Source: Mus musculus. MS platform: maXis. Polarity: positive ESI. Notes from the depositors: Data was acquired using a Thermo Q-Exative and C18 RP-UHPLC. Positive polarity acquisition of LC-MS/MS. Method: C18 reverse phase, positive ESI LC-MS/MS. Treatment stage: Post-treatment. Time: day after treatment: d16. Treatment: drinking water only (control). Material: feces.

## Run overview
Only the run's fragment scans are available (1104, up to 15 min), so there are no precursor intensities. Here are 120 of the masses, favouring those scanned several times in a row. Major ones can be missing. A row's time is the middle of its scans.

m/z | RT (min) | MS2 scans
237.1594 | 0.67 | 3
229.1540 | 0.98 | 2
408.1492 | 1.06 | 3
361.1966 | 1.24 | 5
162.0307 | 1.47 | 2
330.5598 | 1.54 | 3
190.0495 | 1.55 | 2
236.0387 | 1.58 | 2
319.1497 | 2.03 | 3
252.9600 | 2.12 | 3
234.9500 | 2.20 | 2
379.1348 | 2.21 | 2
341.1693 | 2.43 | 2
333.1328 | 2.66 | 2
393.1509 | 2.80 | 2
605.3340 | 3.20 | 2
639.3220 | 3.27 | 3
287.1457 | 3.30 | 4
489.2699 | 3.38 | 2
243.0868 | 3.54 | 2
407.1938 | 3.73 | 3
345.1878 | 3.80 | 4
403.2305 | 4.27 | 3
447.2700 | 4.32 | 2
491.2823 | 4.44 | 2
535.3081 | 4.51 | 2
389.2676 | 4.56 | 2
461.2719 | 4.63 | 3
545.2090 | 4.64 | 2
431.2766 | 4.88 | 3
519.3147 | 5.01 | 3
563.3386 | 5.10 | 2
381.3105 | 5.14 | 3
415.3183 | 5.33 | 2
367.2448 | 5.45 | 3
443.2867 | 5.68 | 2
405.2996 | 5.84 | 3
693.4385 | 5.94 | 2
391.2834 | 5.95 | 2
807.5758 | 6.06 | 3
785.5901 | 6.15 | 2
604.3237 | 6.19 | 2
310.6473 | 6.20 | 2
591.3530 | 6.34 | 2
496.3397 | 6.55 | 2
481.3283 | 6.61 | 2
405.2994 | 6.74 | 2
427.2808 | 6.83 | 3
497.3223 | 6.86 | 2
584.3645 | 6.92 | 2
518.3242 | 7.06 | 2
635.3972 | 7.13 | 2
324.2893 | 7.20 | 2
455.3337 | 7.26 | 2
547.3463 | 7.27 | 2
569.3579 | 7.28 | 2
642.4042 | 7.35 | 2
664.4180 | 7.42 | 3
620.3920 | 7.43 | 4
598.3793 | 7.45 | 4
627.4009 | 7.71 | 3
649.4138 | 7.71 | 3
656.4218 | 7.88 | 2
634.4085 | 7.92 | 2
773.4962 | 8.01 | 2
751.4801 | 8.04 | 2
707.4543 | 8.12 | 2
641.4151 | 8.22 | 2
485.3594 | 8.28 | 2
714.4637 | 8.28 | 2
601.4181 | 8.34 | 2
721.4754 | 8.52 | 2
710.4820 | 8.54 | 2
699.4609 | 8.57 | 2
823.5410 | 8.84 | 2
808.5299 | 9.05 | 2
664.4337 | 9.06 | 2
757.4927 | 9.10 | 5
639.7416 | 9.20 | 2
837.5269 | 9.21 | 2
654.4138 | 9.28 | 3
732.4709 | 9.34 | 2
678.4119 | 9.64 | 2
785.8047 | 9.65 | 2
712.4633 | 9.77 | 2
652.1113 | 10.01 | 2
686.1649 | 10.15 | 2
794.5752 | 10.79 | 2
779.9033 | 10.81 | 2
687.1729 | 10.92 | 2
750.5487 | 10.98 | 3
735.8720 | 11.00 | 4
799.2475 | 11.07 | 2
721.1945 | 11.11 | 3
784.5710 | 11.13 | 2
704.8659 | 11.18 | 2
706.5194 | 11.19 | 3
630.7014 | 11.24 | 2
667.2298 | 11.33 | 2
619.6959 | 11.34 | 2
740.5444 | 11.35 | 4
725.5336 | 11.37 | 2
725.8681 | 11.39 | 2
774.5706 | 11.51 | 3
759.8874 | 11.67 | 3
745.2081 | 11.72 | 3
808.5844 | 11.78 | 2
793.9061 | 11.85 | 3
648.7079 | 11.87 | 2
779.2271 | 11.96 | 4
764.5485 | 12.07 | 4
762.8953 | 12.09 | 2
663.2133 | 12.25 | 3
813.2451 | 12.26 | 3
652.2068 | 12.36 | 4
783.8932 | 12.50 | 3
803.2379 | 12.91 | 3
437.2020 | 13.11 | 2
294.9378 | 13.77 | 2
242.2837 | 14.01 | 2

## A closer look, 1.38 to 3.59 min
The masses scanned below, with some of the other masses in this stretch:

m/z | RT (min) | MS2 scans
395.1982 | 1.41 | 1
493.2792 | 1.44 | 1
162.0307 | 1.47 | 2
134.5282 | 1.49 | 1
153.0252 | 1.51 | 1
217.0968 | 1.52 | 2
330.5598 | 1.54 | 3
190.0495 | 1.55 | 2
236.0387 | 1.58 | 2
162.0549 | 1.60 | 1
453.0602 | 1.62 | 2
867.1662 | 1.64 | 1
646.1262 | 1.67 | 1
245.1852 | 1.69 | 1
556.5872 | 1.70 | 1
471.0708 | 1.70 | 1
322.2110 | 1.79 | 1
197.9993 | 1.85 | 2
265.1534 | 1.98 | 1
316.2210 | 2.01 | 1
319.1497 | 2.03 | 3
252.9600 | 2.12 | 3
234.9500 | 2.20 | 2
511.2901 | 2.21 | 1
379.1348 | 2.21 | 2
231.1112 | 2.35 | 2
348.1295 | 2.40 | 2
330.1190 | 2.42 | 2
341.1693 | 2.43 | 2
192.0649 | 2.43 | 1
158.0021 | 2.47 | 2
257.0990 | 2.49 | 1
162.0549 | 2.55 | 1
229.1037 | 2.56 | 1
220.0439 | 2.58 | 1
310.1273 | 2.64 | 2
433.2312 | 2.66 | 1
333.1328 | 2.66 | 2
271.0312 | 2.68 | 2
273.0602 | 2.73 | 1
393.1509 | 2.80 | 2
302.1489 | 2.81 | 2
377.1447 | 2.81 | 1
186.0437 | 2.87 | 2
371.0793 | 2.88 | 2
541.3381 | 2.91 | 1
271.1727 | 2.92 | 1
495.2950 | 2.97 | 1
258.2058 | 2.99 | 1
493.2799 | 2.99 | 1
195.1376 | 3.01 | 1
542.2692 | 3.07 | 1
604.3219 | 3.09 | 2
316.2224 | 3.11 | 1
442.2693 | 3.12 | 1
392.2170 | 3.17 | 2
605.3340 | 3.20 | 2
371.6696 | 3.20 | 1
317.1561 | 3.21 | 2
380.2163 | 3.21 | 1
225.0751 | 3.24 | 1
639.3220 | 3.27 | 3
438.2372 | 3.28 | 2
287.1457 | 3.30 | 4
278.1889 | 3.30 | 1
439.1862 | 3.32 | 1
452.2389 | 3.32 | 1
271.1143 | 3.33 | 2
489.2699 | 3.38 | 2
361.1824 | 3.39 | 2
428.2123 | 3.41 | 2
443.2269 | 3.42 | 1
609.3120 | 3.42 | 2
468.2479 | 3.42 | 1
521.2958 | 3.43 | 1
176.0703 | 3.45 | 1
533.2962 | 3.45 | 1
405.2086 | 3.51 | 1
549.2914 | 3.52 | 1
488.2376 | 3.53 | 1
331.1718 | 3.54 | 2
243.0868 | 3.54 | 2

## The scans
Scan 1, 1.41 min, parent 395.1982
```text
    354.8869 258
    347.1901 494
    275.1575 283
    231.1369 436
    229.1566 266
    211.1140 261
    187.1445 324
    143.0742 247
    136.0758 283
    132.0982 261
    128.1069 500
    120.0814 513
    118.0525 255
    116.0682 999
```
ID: Low-mass fragments fit 136.0758 C8H10NO+, 128.1069 C7H14NO+. Often a marker: 136.0758 (tyrosine immonium); isomers are possible. No formula scored well. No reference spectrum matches.

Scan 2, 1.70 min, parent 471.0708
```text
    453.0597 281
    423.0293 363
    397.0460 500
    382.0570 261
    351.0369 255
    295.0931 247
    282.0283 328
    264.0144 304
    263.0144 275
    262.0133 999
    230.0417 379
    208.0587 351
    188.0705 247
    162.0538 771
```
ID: Losses from the precursor: H2O to 453.0597. No formula scored well. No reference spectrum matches.

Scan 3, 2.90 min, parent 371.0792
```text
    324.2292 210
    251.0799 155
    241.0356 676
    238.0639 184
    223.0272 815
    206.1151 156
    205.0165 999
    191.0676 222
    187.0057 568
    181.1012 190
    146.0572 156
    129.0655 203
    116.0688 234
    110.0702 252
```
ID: Ion formula probably C19H16ClN2O4+. A better scan would help confirm this.

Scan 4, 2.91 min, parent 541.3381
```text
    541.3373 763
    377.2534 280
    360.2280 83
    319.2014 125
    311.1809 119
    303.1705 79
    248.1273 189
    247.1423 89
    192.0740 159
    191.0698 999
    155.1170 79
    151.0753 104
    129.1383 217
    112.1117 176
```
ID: Ion C30H45N4O5+, likely [M+H]+ of C30H44N4O5; structure open. Confidence 0.87.
Fragment ions: 112.1117 C7H14N+; 129.1383 C7H17N2+; 151.0753 C9H11O2+; 155.1170 C8H15N2O+; 191.0698 C11H11O3+; 248.1273 C14H18NO3+; 303.1705 C17H23N2O3+; 319.2014 C18H27N2O3+; 360.2280 C20H30N3O3+; 377.2534 C20H33N4O3+; 541.3373 C30H45N4O5+ (precursor)

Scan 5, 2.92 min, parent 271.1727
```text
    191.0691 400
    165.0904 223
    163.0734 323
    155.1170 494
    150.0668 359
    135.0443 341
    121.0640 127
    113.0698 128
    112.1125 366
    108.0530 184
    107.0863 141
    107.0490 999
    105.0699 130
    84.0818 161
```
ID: No formula scored well. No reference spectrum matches.

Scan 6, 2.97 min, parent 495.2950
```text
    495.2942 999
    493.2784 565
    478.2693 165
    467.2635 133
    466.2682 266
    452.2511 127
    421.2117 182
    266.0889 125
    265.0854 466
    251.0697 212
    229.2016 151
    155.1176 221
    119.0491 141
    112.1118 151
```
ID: Ion formula probably C28H39N4O4+. A better scan would help confirm this. Confidence 0.67.
Fragment ions: 112.1118 C7H14N+; 119.0491 C8H7O+; 155.1176 C8H15N2O+; 229.2016 C11H25N4O+; 251.0697 C16H11O3+; 265.0854 C17H13O3+; 421.2117 C25H29N2O4+ (loss of C3H10N2); 466.2682 C27H36N3O4+ (loss of CH3N); 467.2635 C26H35N4O4+ (loss of C2H4); 478.2693 C28H36N3O4+ (loss of NH3); 495.2942 C28H39N4O4+ (precursor)

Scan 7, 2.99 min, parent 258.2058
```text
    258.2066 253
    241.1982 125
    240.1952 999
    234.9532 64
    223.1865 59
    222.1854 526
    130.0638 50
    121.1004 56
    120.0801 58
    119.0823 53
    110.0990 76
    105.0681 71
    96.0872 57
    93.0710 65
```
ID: Ion C14H28NO3+, likely [M+H]+ of C14H27NO3; structure open. Confidence 0.78.
Fragment ions: 120.0801 C8H10N+; 121.1004 C9H13+; 222.1854 C14H24NO+ (loss of 2 H2O); 240.1952 C14H26NO2+ (loss of H2O); 258.2066 C14H28NO3+ (precursor)

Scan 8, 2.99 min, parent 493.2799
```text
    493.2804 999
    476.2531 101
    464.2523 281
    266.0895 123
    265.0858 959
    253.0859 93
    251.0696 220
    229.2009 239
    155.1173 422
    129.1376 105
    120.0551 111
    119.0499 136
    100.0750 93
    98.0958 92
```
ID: Tentatively O=C1C2c3cc(ccc3OC2c2ccc(O)cc2)C2CC(O)=NCCCN1CCCCNCCCN2 or a related isomer (C28H36N4O4, [M+H]+). Confidence 0.51.
Fragment ions: 98.0958 C6H12N+; 100.0750 C5H10NO+; 120.0551 C6H6N3+; 129.1376 C7H17N2+; 155.1173 C8H15N2O+; 229.2009 C11H25N4O+; 251.0696 C16H11O3+; 253.0859 C16H13O3+; 265.0858 C17H13O3+; 464.2523 C27H34N3O4+ (loss of CH3N); 476.2531 C28H34N3O4+ (loss of NH3); 493.2804 C28H37N4O4+ (precursor)
Ranked candidates for C28H36N4O4 [M+H]+: O=C1C2c3cc(ccc3OC2c2ccc(O)cc2)C2CC(O)=NCCCN1CCCCNCCCN2 0.35; O=C1CC2NCCCNCCCCN(CCCN1)C(=O)C=Cc1ccc(O)c(c1)Oc1ccc2cc1 0.12; O=C1CC2NCCCNCCCCN(CCCN1)C(=O)C1c3c(cccc32)OC1c1ccc(O)cc1 0.11; O=C1CC2NCCCCNCCCN(CCCN1)C(=O)C1c3cc2ccc3OC1c1ccc(O)cc1 0.06; none of these 0.36

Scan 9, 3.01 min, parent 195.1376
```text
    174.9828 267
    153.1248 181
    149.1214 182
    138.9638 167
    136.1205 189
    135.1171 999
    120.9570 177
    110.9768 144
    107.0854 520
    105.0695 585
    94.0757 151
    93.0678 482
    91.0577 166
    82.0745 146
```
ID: Composition C12H19O2+; not identified further. Much of the strong signal is not assigned to this ion.

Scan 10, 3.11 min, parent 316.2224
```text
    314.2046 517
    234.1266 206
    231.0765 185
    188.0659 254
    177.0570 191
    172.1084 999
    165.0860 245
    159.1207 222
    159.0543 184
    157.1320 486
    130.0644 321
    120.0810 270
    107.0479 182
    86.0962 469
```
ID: Low-mass fragments fit 86.0962 C5H12N+. Often a marker: 86.0962 (leucine or isoleucine immonium); isomers are possible. No formula scored well. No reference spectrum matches.

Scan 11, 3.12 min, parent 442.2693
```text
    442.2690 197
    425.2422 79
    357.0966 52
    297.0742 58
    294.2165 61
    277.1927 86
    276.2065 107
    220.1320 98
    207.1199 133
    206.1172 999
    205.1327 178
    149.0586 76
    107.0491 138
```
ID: Ion C25H36N3O4+, likely [M+H]+ of C25H35N3O4; structure open. Confidence 0.85. Class: Phenols.
Fragment ions: 107.0491 C7H7O+; 149.0586 C9H9O2+; 205.1327 C12H17N2O+; 206.1172 C12H16NO2+; 220.1320 C13H18NO2+; 276.2065 C16H26N3O+; 294.2165 C16H28N3O2+; 425.2422 C25H33N2O4+ (loss of NH3); 442.2690 C25H36N3O4+ (precursor)
Ranked candidates for C25H35N3O4 [M+H]+: NCCCCN(CCCNC(=O)CCc1ccc(O)cc1)C(=O)CCc1ccc(O)cc1 (in silico) 0.11; O=C(CCc1ccc(O)cc1)NCCCCNCCCNC(=O)CCc1ccc(O)cc1 (in silico) 0.05; none of these 0.84

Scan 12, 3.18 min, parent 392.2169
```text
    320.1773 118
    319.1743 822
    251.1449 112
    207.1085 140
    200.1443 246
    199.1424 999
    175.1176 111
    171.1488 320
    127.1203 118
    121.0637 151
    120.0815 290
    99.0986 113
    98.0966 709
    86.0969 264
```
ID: Ion formula probably C20H30N3O5+. A better scan would help confirm this.

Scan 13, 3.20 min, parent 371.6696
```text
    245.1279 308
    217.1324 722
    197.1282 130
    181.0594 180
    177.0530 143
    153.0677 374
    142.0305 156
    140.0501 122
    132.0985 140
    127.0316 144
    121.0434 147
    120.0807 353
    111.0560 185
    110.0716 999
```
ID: Low-mass fragments fit 120.0807 C8H10N+. Often a marker: 120.0807 (phenylalanine immonium); isomers are possible. No formula scored well. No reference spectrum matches.

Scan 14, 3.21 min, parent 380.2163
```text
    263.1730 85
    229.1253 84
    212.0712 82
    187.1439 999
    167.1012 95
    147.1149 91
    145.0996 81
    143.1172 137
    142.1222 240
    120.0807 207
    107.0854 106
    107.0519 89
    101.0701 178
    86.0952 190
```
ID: Tentatively Thr-Ile-Phe, CCC(C)C(NC(=O)C(N)C(C)O)C(=O)NC(Cc1ccccc1)C(=O)O or a related isomer (C19H29N3O5, [M+H]+). Confidence 0.52. Class: Polypeptides. A better scan would help confirm this.
Fragment ions: 101.0701 C4H9N2O+; 107.0854 C8H11+; 120.0807 C8H10N+; 142.1222 C8H16NO+; 143.1172 C7H15N2O+; 187.1439 C9H19N2O2+
Ranked candidates for C19H29N3O5 [M+H]+: Thr-Ile-Phe, CCC(C)C(NC(=O)C(N)C(C)O)C(=O)NC(Cc1ccccc1)C(=O)O 0.07; Ile-Thr-Phe, CCC(C)C(N)C(=O)NC(C(=O)NC(Cc1ccccc1)C(=O)O)C(C)O 0.04; Leu-Thr-Phe, CC(C)CC(N)C(=O)NC(C(=O)NC(Cc1ccccc1)C(=O)O)C(C)O 0.04; Thr-Leu-Phe, CC(C)CC(NC(=O)C(N)C(C)O)C(=O)NC(Cc1ccccc1)C(=O)O 0.03; none of these 0.82

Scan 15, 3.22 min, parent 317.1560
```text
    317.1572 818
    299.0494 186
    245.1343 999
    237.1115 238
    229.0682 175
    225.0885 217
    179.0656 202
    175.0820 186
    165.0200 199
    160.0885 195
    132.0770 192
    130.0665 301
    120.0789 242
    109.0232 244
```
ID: No formula scored well. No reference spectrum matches.

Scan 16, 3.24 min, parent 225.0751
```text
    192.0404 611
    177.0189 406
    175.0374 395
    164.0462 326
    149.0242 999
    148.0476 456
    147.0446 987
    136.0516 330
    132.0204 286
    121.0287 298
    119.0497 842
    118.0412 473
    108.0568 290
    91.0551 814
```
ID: Composition C11H13O5+; not identified further. A better scan would help confirm this.

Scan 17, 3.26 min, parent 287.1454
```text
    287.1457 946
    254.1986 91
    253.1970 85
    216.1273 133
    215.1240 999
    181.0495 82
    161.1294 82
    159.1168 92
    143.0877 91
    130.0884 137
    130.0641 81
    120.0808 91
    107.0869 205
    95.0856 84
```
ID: Ion C12H24NaO6+, likely [M+Na]+ of C12H24O6; structure open. Confidence 0.90. Class: Carboxylic acids and derivatives. A better scan would help confirm this.
Fragment ions: 95.0856 C7H11+; 215.1240 C9H20NaO4+ (loss of C3H4O2); 287.1457 C12H24NaO6+ (precursor)
Ranked candidates for C12H24O6 [M+Na]+: 3-[2-[2-(2-propoxyethoxy)ethoxy]ethoxy]propanoic acid, CCCOCCOCCOCCOCCC(=O)O 0.23; CC(O)COC(C)COC(C)COC(C)C(=O)O (in silico) 0.04; CC(C)OCCOCCOCCOCCC(=O)O 0.03; none of these 0.70

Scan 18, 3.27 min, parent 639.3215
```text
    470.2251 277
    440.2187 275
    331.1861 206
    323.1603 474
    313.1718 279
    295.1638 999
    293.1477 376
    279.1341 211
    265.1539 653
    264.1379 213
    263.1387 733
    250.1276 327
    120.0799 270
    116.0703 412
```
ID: Ion formula probably C30H47N4O11+. Confidence 0.71.
Fragment ions: 116.0703 C5H10NO2+; 120.0799 C8H10N+; 250.1276 C10H20NO6+; 263.1387 C14H19N2O3+; 264.1379 C18H18NO+; 265.1539 C14H21N2O3+; 279.1341 C14H19N2O4+; 295.1638 C15H23N2O4+; 313.1718 C10H25N4O7+; 323.1603 C16H23N2O5+; 331.1861 C15H27N2O6+; 440.2187 C26H32O6+•; 470.2251 C22H34N2O9+•
Ranked candidates for C30H46N4O11 [M+H]+: CC(C)CC(NC(=O)C(NCC(=O)C(O)C(O)C(O)CO)C(C)O)C(=O)NC(Cc1ccccc1)C(=O)N1CCCC1C(=O)O (in silico) 0.11; CCC(C)C(NC(=O)C(NCC(=O)C(O)C(O)C(O)CO)C(C)O)C(=O)NC(Cc1ccccc1)C(=O)N1CCCC1C(=O)O (in silico) 0.06; none of these 0.83

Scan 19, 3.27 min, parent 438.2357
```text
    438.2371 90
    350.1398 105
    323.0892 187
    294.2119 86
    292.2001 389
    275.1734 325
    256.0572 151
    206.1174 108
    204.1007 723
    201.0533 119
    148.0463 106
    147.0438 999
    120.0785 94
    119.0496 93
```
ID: Tentatively Dicoumaroyl Spermidine, O=C(C=Cc1ccc(O)cc1)NCCCCNCCCNC(=O)C=Cc1ccc(O)cc1 (C25H31N3O4, [M+H]+). Confidence 0.51.
Fragment ions: 119.0496 C8H7O+; 147.0438 C9H7O2+; 201.0533 C12H9O3+; 204.1007 C12H14NO2+; 206.1174 C12H16NO2+; 438.2371 C25H32N3O4+ (precursor)
Ranked candidates for C25H31N3O4 [M+H]+: Dicoumaroyl Spermidine, O=C(C=Cc1ccc(O)cc1)NCCCCNCCCNC(=O)C=Cc1ccc(O)cc1 0.51; O=C1CC(c2ccc(O)cc2)NCCCN(C(=O)C=Cc2ccc(O)cc2)CCCCN1 0.18; none of these 0.31

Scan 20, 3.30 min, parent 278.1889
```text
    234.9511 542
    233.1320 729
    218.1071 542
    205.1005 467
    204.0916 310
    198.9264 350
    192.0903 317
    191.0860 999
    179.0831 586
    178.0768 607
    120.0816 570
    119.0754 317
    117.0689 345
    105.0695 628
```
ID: Ion formula probably C20H24N+. Much of the strong signal is not assigned to this ion.

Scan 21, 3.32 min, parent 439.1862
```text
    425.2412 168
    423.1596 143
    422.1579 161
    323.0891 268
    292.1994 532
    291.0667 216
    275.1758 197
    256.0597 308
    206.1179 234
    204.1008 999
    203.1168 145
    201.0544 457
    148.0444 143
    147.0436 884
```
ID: Ion formula probably C24H27N2O6+. A better scan would help confirm this. Confidence 0.72.
Fragment ions: 147.0436 C9H7O2+; 201.0544 C12H9O3+; 203.1168 C12H15N2O+; 204.1008 C12H14NO2+; 206.1179 C12H16NO2+; 256.0597 C14H10NO4+; 275.1758 C16H23N2O2+; 422.1579 C24H24NO6+ (loss of NH3)

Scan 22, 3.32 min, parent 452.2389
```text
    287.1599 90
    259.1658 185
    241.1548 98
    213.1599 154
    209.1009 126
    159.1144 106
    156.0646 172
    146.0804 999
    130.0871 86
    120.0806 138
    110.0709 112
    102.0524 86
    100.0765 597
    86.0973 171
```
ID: Ion formula probably C22H34N3O7+. A better scan would help confirm this. Confidence 0.75.
Fragment ions: 110.0709 C5H8N3+; 120.0806 C8H10N+; 146.0804 C6H12NO3+; 156.0646 C7H10NO3+; 209.1009 C8H17O6+; 213.1599 C11H21N2O2+; 241.1548 C12H21N2O3+; 287.1599 C13H23N2O5+
Ranked candidates for C22H33N3O7 [M+H]+: CCC(C)C(NC(=O)C(NC(=O)C(C)O)C(C)O)C(=O)NC(Cc1ccccc1)C(=O)O (in silico) 0.08; CCC(C)C(NC(=O)C(Cc1ccccc1)NC(=O)C(NC(=O)C(C)O)C(C)O)C(=O)O (in silico) 0.04; none of these 0.88

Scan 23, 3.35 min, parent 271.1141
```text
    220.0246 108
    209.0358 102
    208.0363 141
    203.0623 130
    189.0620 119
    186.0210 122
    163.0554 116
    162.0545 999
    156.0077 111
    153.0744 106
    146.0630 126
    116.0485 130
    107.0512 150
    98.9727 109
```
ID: Ion formula probably C11H20NaO6+. The call may need more than this one scan. Much of the strong signal is not assigned to this ion.

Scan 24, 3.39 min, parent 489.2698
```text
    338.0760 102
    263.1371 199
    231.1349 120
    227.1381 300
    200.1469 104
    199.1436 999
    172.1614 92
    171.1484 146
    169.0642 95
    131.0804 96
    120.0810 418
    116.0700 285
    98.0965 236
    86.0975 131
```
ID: Ion formula probably C25H37N4O6+. A better scan would help confirm this. Confidence 0.69.
Fragment ions: 98.0965 C6H12N+; 116.0700 C5H10NO2+; 120.0810 C8H10N+; 131.0804 C5H11N2O2+; 169.0642 C12H9O+; 171.1484 C9H19N2O+; 199.1436 C10H19N2O2+; 227.1381 C11H19N2O3+

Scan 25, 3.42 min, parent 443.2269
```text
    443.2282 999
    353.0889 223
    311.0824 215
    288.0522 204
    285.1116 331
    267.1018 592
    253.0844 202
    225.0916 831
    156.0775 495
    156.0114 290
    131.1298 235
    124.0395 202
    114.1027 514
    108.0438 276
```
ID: Ion formula probably C23H31N4O5+. A better scan would help confirm this. Confidence 0.76.
Fragment ions: 108.0438 C6H6NO+; 114.1027 C5H12N3+; 124.0395 C6H6NO2+; 267.1018 C17H15O3+; 285.1116 C17H17O4+; 443.2282 C23H31N4O5+ (precursor)

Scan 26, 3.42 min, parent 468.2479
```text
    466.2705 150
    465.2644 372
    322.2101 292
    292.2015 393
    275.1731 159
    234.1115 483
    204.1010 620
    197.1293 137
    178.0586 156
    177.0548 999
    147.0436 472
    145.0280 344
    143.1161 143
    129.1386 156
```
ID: Tentatively COc1cc(C=CC(=O)NCCCCNCCCNC(=O)C=Cc2ccc(O)cc2)ccc1O or a related isomer (C26H33N3O5, [M+H]+). Confidence 0.52.
Fragment ions: 129.1386 C7H17N2+; 145.0280 C9H5O2+; 147.0436 C9H7O2+; 177.0548 C10H9O3+; 204.1010 C12H14NO2+; 234.1115 C13H16NO3+; 292.2015 C16H26N3O2+
Ranked candidates for C26H33N3O5 [M+H]+: COc1cc(C=CC(=O)NCCCCNCCCNC(=O)C=Cc2ccc(O)cc2)ccc1O 0.06; COc1cc(C=CC(=O)NCCCNCCCCNC(=O)C=Cc2ccc(O)cc2)ccc1O 0.05; COc1cc(C=CC(=O)N(CCCCN)CCCNC(=O)C=Cc2ccc(O)cc2)ccc1O 0.04; COc1cc(C=CC(=O)N(CCCN)CCCCNC(=O)C=Cc2ccc(O)cc2)ccc1O 0.04; COc1cc(C=CC(=O)NCCCN(CCCCN)C(=O)C=Cc2ccc(O)cc2)ccc1O 0.03; none of these 0.78

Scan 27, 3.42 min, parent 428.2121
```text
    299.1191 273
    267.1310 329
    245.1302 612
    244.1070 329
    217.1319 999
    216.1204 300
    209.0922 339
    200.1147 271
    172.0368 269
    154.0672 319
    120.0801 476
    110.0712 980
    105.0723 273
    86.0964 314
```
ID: Low-mass fragments fit 120.0801 C8H10N+, 110.0712 C5H8N3+, 86.0964 C5H12N+. Often a marker: 120.0801 (phenylalanine immonium), 110.0712 (histidine immonium), 86.0964 (leucine or isoleucine immonium); isomers are possible. No formula scored well. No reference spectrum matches.

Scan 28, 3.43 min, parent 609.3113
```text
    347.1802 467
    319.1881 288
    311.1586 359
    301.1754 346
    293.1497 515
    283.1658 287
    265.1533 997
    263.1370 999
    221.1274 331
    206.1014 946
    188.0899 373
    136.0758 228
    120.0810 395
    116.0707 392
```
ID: Ion C29H45N4O10+, likely [M+H]+ of C29H44N4O10; structure open. Confidence 0.88.
Fragment ions: 116.0707 C5H10NO2+; 120.0810 C8H10N+; 136.0758 C8H10NO+; 206.1014 C8H16NO5+; 221.1274 C12H17N2O2+; 265.1533 C14H21N2O3+; 293.1497 C15H21N2O4+; 301.1754 C14H25N2O5+; 311.1586 C15H23N2O5+; 319.1881 C17H25N3O3+•; 347.1802 C15H27N2O7+

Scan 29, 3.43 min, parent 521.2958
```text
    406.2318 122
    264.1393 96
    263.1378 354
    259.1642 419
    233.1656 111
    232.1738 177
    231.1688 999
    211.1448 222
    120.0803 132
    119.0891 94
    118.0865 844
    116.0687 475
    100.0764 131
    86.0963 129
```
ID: Ion formula probably C26H41N4O7+. Confidence 0.51.
Fragment ions: 86.0963 C5H12N+; 100.0764 C5H10NO+; 118.0865 C5H12NO2+; 120.0803 C8H10N+; 259.1642 C12H23N2O4+; 263.1378 C14H19N2O3+; 406.2318 C21H32N3O5+

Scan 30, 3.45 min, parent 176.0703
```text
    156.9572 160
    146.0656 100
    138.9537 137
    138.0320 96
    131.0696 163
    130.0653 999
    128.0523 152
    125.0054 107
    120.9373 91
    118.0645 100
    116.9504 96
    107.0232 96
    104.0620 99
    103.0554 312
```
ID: Ion C10H10NO2+, likely [M+H]+ of C10H9NO2; structure open.

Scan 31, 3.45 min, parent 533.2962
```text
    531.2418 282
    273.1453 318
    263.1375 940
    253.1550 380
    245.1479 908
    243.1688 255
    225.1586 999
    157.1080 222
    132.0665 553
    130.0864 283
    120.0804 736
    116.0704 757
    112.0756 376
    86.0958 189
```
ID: Ion C27H41N4O7+, likely [M+H]+ of C27H40N4O7; structure open. Confidence 0.71.
Fragment ions: 86.0958 C5H12N+; 112.0756 C6H10NO+; 116.0704 C5H10NO2+; 120.0804 C8H10N+; 130.0864 C6H12NO2+; 157.1080 C6H13N4O+; 225.1586 C12H21N2O2+; 253.1550 C13H21N2O3+; 263.1375 C14H19N2O3+

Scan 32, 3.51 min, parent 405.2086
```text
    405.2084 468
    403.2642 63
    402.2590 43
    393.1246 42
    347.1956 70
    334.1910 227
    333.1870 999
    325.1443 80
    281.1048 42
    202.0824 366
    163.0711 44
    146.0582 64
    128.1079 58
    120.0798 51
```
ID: Ion C17H34NaO9+, likely [M+Na]+ of C17H34O9; structure open. A better scan would help confirm this. Confidence 0.79.
Fragment ions: 333.1870 C14H30NaO7+ (loss of C3H4O2); 405.2084 C17H34NaO9+ (precursor)
Ranked candidates for C17H34O9 [M+Na]+: CCOCCOCCOCCOCCOCCOCCOCCC(=O)O 0.19; none of these 0.81

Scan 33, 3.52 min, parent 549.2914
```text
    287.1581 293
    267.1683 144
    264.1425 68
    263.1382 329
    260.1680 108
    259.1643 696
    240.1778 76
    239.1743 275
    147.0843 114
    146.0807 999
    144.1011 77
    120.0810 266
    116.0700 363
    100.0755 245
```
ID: Ion formula probably C27H41N4O8+. Confidence 0.63.
Fragment ions: 100.0755 C5H10NO+; 116.0700 C5H10NO2+; 120.0810 C8H10N+; 144.1011 C7H14NO2+; 146.0807 C6H12NO3+; 239.1743 C13H23N2O2+; 259.1643 C12H23N2O4+; 263.1382 C14H19N2O3+

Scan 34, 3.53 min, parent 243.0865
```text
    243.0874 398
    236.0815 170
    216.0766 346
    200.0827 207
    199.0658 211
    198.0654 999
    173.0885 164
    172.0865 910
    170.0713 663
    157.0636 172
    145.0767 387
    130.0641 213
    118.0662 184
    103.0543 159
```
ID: Likely lumichrome, Cc1cc2nc3[nH]c(=O)[nH]c(=O)c3nc2cc1C (C12H10N4O2, [M+H]+). Confidence 0.90. Class: Pteridines and derivatives.
Fragment ions: 103.0543 C8H7+; 130.0641 C9H8N+; 145.0767 C9H9N2+ (loss of C3H2N2O2); 170.0713 C10H8N3+ (loss of C2H3NO2); 172.0865 C10H10N3+ (loss of C2HNO2); 198.0654 C11H8N3O+ (loss of CH3NO); 216.0766 C11H10N3O2+ (loss of HCN); 243.0874 C12H11N4O2+ (precursor)
Ranked candidates for C12H10N4O2 [M+H]+: lumichrome, Cc1cc2nc3[nH]c(=O)[nH]c(=O)c3nc2cc1C 0.90; none of these 0.10

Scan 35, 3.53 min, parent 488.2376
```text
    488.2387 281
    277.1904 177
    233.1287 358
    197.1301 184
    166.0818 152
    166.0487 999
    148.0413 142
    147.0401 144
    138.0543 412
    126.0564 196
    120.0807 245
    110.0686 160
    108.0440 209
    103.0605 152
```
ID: Low-mass fragments fit 138.0543 C7H8NO2+, 120.0807 C8H10N+, 108.0440 C6H6NO+. Often a marker: 120.0807 (phenylalanine immonium); isomers are possible. No formula scored well. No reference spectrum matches.

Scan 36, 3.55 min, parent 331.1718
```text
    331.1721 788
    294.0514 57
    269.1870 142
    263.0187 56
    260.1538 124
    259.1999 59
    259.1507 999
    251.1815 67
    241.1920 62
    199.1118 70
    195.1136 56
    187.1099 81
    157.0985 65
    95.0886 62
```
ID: Ion formula probably C14H28NaO7+. Confidence 0.53.
Fragment ions: 259.1507 C11H24NaO5+ (loss of C3H4O2); 331.1721 C14H28NaO7+ (precursor)

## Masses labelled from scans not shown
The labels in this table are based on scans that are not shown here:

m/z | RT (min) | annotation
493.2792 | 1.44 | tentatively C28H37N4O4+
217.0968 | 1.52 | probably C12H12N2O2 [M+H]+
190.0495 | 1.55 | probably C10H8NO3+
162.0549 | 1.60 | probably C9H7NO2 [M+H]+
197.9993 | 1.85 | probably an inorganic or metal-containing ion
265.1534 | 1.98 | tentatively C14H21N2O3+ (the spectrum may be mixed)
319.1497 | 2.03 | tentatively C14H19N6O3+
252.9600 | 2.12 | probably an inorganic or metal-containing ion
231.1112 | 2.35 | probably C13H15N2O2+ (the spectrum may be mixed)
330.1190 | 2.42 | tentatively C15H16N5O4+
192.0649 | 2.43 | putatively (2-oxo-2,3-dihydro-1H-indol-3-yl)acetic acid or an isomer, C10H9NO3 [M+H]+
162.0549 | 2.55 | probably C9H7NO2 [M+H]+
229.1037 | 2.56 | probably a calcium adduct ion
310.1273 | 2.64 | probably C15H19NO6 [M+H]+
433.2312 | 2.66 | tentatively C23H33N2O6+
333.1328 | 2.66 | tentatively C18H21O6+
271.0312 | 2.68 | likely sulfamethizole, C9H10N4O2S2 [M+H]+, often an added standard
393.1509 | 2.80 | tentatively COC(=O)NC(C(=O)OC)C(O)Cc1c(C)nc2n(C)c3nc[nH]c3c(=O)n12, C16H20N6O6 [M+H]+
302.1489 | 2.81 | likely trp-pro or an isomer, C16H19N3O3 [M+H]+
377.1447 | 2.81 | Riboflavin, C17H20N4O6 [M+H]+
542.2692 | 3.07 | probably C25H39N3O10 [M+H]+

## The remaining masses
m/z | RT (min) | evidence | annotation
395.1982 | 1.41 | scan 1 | no label
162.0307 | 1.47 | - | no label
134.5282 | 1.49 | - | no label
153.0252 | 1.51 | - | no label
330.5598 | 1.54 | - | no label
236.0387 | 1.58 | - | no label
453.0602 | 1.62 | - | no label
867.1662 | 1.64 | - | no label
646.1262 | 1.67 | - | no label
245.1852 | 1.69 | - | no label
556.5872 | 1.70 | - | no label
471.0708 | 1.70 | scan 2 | no label
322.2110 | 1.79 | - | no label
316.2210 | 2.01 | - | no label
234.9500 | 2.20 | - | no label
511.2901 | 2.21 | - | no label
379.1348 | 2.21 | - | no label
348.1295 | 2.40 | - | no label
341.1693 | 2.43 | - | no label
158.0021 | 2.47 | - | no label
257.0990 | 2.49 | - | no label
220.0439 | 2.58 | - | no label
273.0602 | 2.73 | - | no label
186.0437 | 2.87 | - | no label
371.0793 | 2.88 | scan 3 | tentatively C19H16ClN2O4+
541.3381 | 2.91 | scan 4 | probably C30H44N4O5 [M+H]+
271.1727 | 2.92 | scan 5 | no label
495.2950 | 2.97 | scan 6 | tentatively C28H39N4O4+
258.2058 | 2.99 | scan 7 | probably C14H27NO3 [M+H]+
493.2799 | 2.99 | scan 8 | tentatively O=C1C2c3cc(ccc3OC2c2ccc(O)cc2)C2CC(O)=NCCCN1CCCCNCCCN2 or an isomer, C28H36N4O4 [M+H]+
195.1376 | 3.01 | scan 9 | probably C12H19O2+ (the spectrum may be mixed)
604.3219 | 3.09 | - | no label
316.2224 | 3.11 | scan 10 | no label
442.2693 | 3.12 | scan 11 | probably C25H35N3O4 [M+H]+
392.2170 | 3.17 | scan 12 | tentatively C20H30N3O5+
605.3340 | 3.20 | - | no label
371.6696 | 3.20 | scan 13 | no label
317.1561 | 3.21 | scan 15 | no label
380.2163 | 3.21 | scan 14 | tentatively Thr-Ile-Phe or an isomer, C19H29N3O5 [M+H]+
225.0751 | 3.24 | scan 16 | probably C11H13O5+
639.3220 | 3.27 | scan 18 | tentatively C30H47N4O11+
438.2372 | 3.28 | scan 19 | tentatively Dicoumaroyl Spermidine, C25H31N3O4 [M+H]+
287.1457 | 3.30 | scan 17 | probably C12H24O6 [M+Na]+
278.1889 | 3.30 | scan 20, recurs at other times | tentatively C20H24N+ (the spectrum may be mixed) (perhaps background, or a peak's tail)
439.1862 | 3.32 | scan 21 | tentatively C24H27N2O6+
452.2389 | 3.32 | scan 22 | tentatively C22H34N3O7+
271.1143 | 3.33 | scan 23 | tentatively C11H20NaO6+ (the spectrum may be mixed)
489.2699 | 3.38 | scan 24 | tentatively C25H37N4O6+
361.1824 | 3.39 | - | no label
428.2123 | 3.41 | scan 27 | no label
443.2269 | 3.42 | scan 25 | tentatively C23H31N4O5+
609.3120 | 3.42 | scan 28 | probably C29H44N4O10 [M+H]+
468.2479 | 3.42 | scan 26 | tentatively COc1cc(C=CC(=O)NCCCCNCCCNC(=O)C=Cc2ccc(O)cc2)ccc1O or an isomer, C26H33N3O5 [M+H]+
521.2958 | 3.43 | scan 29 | tentatively C26H41N4O7+
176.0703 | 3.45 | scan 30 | probably C10H9NO2 [M+H]+
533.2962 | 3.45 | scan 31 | probably C27H40N4O7 [M+H]+
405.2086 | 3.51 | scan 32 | probably C17H34O9 [M+Na]+
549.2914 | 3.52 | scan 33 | tentatively C27H41N4O8+
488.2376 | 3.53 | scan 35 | no label
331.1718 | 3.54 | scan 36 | tentatively C14H28NaO7+
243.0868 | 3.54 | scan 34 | likely lumichrome, C12H10N4O2 [M+H]+